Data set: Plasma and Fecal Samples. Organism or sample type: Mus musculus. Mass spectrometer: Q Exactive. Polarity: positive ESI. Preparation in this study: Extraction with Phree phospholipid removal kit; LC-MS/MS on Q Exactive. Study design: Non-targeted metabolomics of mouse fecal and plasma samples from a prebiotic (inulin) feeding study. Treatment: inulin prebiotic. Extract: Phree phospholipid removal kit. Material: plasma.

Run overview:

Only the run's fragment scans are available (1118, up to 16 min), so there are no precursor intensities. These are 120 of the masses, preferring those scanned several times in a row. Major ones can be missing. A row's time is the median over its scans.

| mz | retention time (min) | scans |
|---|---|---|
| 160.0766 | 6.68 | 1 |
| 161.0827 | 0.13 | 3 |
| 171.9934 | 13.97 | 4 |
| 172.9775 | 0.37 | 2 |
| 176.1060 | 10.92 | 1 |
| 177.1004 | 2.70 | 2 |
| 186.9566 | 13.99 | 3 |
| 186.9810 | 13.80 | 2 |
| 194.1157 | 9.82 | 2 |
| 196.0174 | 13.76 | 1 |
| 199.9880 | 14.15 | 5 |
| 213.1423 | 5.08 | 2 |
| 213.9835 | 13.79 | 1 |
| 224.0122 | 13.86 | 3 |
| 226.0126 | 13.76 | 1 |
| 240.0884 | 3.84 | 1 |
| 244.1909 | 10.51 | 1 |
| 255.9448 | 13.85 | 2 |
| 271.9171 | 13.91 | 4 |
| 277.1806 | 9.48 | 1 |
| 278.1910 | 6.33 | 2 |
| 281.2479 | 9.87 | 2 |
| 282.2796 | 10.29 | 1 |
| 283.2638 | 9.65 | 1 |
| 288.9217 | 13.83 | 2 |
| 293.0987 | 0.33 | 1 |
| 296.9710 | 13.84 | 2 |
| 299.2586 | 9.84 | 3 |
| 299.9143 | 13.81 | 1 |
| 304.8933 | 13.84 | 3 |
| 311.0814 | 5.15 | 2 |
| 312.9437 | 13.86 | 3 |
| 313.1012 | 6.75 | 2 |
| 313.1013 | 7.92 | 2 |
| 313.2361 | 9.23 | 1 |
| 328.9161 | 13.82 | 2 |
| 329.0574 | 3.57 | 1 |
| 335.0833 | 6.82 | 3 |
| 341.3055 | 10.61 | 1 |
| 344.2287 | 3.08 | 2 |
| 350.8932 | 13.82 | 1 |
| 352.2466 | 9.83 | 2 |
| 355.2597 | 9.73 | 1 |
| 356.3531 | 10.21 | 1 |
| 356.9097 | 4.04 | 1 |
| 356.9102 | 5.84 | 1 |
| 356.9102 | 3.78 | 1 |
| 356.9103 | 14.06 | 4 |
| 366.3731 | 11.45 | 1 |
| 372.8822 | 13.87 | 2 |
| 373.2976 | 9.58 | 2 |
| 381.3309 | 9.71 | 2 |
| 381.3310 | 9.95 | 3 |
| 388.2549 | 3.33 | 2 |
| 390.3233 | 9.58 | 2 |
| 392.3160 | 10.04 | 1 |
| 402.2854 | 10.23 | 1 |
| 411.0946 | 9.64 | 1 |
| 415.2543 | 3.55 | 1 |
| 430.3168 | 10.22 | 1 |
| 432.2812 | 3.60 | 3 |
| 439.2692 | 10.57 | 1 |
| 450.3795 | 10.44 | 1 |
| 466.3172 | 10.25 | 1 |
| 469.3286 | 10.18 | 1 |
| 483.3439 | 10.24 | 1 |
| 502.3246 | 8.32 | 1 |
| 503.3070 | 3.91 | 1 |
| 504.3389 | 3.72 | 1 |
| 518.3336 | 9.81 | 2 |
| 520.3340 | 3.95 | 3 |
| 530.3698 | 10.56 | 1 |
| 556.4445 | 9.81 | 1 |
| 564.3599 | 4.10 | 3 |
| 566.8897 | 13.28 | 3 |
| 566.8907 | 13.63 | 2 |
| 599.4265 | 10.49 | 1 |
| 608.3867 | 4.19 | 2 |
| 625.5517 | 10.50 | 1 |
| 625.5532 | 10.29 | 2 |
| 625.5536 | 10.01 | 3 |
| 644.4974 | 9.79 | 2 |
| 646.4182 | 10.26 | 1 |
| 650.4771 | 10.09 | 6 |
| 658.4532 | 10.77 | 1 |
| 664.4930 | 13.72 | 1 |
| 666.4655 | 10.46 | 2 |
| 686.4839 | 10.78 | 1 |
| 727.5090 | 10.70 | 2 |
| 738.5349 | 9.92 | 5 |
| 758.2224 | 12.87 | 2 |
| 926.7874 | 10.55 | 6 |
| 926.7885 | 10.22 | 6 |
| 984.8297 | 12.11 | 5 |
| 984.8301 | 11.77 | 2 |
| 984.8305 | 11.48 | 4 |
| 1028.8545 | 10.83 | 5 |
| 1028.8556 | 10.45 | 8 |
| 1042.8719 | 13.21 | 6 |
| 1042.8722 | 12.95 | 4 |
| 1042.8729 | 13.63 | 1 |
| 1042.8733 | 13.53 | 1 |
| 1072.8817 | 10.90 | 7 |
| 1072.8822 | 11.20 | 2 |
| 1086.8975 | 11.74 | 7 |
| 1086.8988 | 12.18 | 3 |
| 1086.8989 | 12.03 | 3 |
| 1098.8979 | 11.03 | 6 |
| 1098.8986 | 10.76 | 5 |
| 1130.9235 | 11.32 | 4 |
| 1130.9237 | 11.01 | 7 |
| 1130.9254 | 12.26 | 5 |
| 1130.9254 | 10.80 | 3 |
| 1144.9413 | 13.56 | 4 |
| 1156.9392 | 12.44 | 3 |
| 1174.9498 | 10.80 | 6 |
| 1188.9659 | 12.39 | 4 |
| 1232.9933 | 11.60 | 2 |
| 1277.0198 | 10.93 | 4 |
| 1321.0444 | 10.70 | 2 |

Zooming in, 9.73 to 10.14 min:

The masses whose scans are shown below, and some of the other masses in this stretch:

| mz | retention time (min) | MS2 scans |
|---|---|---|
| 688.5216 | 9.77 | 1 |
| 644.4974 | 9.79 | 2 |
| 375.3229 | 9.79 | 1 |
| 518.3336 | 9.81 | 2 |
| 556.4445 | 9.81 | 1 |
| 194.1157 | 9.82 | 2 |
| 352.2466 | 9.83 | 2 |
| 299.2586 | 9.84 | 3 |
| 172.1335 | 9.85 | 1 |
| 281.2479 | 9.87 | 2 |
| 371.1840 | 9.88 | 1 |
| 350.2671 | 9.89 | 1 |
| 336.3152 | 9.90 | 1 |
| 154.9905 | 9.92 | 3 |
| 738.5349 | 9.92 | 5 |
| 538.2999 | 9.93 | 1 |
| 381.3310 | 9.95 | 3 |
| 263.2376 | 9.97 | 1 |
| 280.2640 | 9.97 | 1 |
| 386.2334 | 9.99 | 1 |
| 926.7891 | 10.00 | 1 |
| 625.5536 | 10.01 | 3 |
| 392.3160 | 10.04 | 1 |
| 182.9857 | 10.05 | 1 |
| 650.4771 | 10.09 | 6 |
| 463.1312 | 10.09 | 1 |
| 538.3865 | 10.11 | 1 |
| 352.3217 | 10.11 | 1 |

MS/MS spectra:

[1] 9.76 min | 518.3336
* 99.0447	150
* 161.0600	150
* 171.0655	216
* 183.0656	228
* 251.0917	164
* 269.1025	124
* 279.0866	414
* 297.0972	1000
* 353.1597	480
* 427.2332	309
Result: Best ion formula, uncertain: C26H48NO9+. A better scan would help confirm this. Much of the strong signal is not assigned to this ion.

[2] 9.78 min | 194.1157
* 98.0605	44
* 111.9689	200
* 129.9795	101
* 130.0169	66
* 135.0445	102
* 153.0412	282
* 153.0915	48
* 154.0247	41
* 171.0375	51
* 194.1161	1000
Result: Ion formula C9H17NNaO2+; adduct and structure open. Another ion of the same compound would help confirm this.

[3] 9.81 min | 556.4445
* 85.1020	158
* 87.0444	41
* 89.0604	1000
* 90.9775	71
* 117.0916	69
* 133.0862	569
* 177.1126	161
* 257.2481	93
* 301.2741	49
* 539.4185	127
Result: [M+NH4]+ of C28H58O9; a weak lead is Octaethylene glycol monododecyl ether, CCCCCCCCCCCCOCCOCCOCCOCCOCCOCCOCCOCCO or something close to it. Estimated probability 0.57. Class: Organooxygen compounds.
Assigned peaks:
85.1020 C6H13+
87.0444 C4H7O2+
89.0604 C4H9O2+
117.0916 C6H13O2+
133.0862 C6H13O3+
177.1126 C8H17O4+
257.2481 C16H33O2+
301.2741 C18H37O3+
539.4185 C28H59O9+ (loss of NH3)

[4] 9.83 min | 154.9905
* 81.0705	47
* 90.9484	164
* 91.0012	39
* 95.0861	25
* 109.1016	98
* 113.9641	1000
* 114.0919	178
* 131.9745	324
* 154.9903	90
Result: Reads as iron adduct ion (FeC4H7N2O+). Estimated probability 0.92.

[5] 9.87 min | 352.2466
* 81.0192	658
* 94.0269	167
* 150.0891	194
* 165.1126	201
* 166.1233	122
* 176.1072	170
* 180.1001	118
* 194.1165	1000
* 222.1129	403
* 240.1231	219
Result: C18H35NNaO4+; most likely C18H35NO4 as [M+Na]+. No structure assigned. A better scan would help confirm this. Estimated probability 0.72.
Assigned peaks:
94.0269 C3H5NNaO+
150.0891 C7H13NNaO+
165.1126 C7H17O4+
166.1233 C10H16NO+
176.1072 C11H14NO+
180.1001 C8H15NNaO2+
194.1165 C9H17NNaO2+
Structure candidates for C18H35NO4 [M+Na]+, most likely first:
CCCCCCCCC1OOC(CCCCCCCC(N)=O)O1 (in silico): 0.14
none of these: 0.86

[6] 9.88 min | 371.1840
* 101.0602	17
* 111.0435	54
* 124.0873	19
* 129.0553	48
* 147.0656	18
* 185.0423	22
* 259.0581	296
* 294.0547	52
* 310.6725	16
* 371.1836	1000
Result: Best ion formula, uncertain: C20H28NaO5+. A better scan would help confirm this. Estimated probability 0.72.
Assigned peaks:
101.0602 C5H9O2+
129.0553 C6H9O3+
147.0656 C6H11O4+
185.0423 C6H10NaO5+
259.0581 C12H12NaO5+
371.1836 C20H28NaO5+ (precursor)

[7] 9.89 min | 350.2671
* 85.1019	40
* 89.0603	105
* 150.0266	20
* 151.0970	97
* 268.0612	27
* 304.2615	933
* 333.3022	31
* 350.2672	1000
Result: Tentative formulas, best first: C19H37NNaO3+, score 0.12. Neutral losses: CH2O2 to 304.2615. Small ions: 151.0970 C6H15O4+, 89.0603 C4H9O2+.

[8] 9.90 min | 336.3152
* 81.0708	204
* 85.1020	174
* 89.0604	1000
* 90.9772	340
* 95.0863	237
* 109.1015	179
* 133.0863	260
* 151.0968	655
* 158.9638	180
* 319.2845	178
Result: Small ions: 133.0863 C6H13O3+, 109.1015 C8H13+, 95.0863 C7H11+, 89.0604 C4H9O2+, 85.1020 C6H13+. Possible markers: 133.0863 (polyethylene glycol unit), 89.0604 (polyethylene glycol unit).

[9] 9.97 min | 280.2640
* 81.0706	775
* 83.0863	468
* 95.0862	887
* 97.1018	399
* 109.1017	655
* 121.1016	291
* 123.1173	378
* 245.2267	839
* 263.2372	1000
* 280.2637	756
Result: A weak lead: FA 18:2 amide, C18H33NO, [M+H]+. Estimated probability 0.65.
Assigned peaks:
81.0706 C6H9+
83.0863 C6H11+
95.0862 C7H11+
97.1018 C7H13+
109.1017 C8H13+
121.1016 C9H13+
123.1173 C9H15+
245.2267 C18H29+ (loss of H2O + NH3)
263.2372 C18H31O+ (loss of NH3)
280.2637 C18H34NO+ (precursor)

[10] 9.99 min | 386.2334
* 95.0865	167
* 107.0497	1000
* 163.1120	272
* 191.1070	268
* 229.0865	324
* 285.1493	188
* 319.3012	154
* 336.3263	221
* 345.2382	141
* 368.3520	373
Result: C23H32NO4+; most likely C23H28O4 as [M+NH4]+. No structure assigned. Estimated probability 0.81.
Assigned peaks:
95.0865 C7H11+
107.0497 C7H7O+
163.1120 C11H15O+
191.1070 C12H15O2+
229.0865 C14H13O3+
285.1493 C18H21O3+

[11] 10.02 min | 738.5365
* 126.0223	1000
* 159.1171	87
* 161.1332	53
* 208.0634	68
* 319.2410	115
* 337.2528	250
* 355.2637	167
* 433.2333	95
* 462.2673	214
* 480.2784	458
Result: Small ions: 161.1332 C12H17+, 159.1171 C12H15+.

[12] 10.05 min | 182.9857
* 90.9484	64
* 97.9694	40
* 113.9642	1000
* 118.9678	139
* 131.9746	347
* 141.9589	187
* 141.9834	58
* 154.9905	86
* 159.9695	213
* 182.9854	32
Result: Reads as inorganic or metal-containing ion. Estimated probability 0.80.

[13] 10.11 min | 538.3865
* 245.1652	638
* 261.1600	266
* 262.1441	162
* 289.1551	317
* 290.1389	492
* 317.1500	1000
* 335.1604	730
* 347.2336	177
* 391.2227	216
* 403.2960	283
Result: Tentative formulas, best first: C29H52N3O6+, score 0.23.

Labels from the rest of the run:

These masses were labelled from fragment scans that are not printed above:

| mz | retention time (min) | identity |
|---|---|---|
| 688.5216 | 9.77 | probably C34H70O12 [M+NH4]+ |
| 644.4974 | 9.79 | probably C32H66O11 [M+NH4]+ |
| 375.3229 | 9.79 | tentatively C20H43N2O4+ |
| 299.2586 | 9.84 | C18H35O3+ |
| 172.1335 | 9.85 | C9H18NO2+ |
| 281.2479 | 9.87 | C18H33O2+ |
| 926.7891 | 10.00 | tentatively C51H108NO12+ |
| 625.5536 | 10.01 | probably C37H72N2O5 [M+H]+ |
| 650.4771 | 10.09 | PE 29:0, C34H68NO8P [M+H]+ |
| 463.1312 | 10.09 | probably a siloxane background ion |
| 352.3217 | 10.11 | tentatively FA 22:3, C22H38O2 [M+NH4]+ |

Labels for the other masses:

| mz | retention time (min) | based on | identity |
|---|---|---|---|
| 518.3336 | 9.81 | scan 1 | tentatively C26H48NO9+ (the spectrum may be mixed) |
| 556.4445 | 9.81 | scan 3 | tentatively Octaethylene glycol monododecyl ether or an isomer, C28H58O9 [M+NH4]+, usually a lab contaminant |
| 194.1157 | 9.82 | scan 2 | probably C9H17NNaO2+ |
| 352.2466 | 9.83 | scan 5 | probably C18H35NO4 [M+Na]+ |
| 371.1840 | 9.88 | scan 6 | tentatively C20H28NaO5+ |
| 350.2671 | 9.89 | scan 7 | unknown |
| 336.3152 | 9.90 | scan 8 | unknown |
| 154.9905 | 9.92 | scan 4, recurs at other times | probably an iron adduct ion (perhaps background, or a peak's tail) |
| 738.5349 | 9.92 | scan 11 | unknown |
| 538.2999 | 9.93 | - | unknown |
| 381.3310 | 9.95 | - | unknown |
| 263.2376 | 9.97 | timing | probably [M+H-NH3]+ of the molecule that gives 280.2640 (tentatively FA 18:2 amide) |
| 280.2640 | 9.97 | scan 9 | tentatively FA 18:2 amide, C18H33NO [M+H]+ |
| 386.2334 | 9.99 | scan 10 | probably C23H28O4 [M+NH4]+ |
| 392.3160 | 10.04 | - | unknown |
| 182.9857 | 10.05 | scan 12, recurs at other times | probably an inorganic or metal-containing ion (perhaps background, or a peak's tail) |
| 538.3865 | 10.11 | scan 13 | unknown |

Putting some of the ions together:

- At 9.97 min, 2 masses probably come from one molecule, tentatively FA 18:2 amide (C18H33NO): 280.2640 [M+H]+ and 263.2376 [M+H-NH3]+.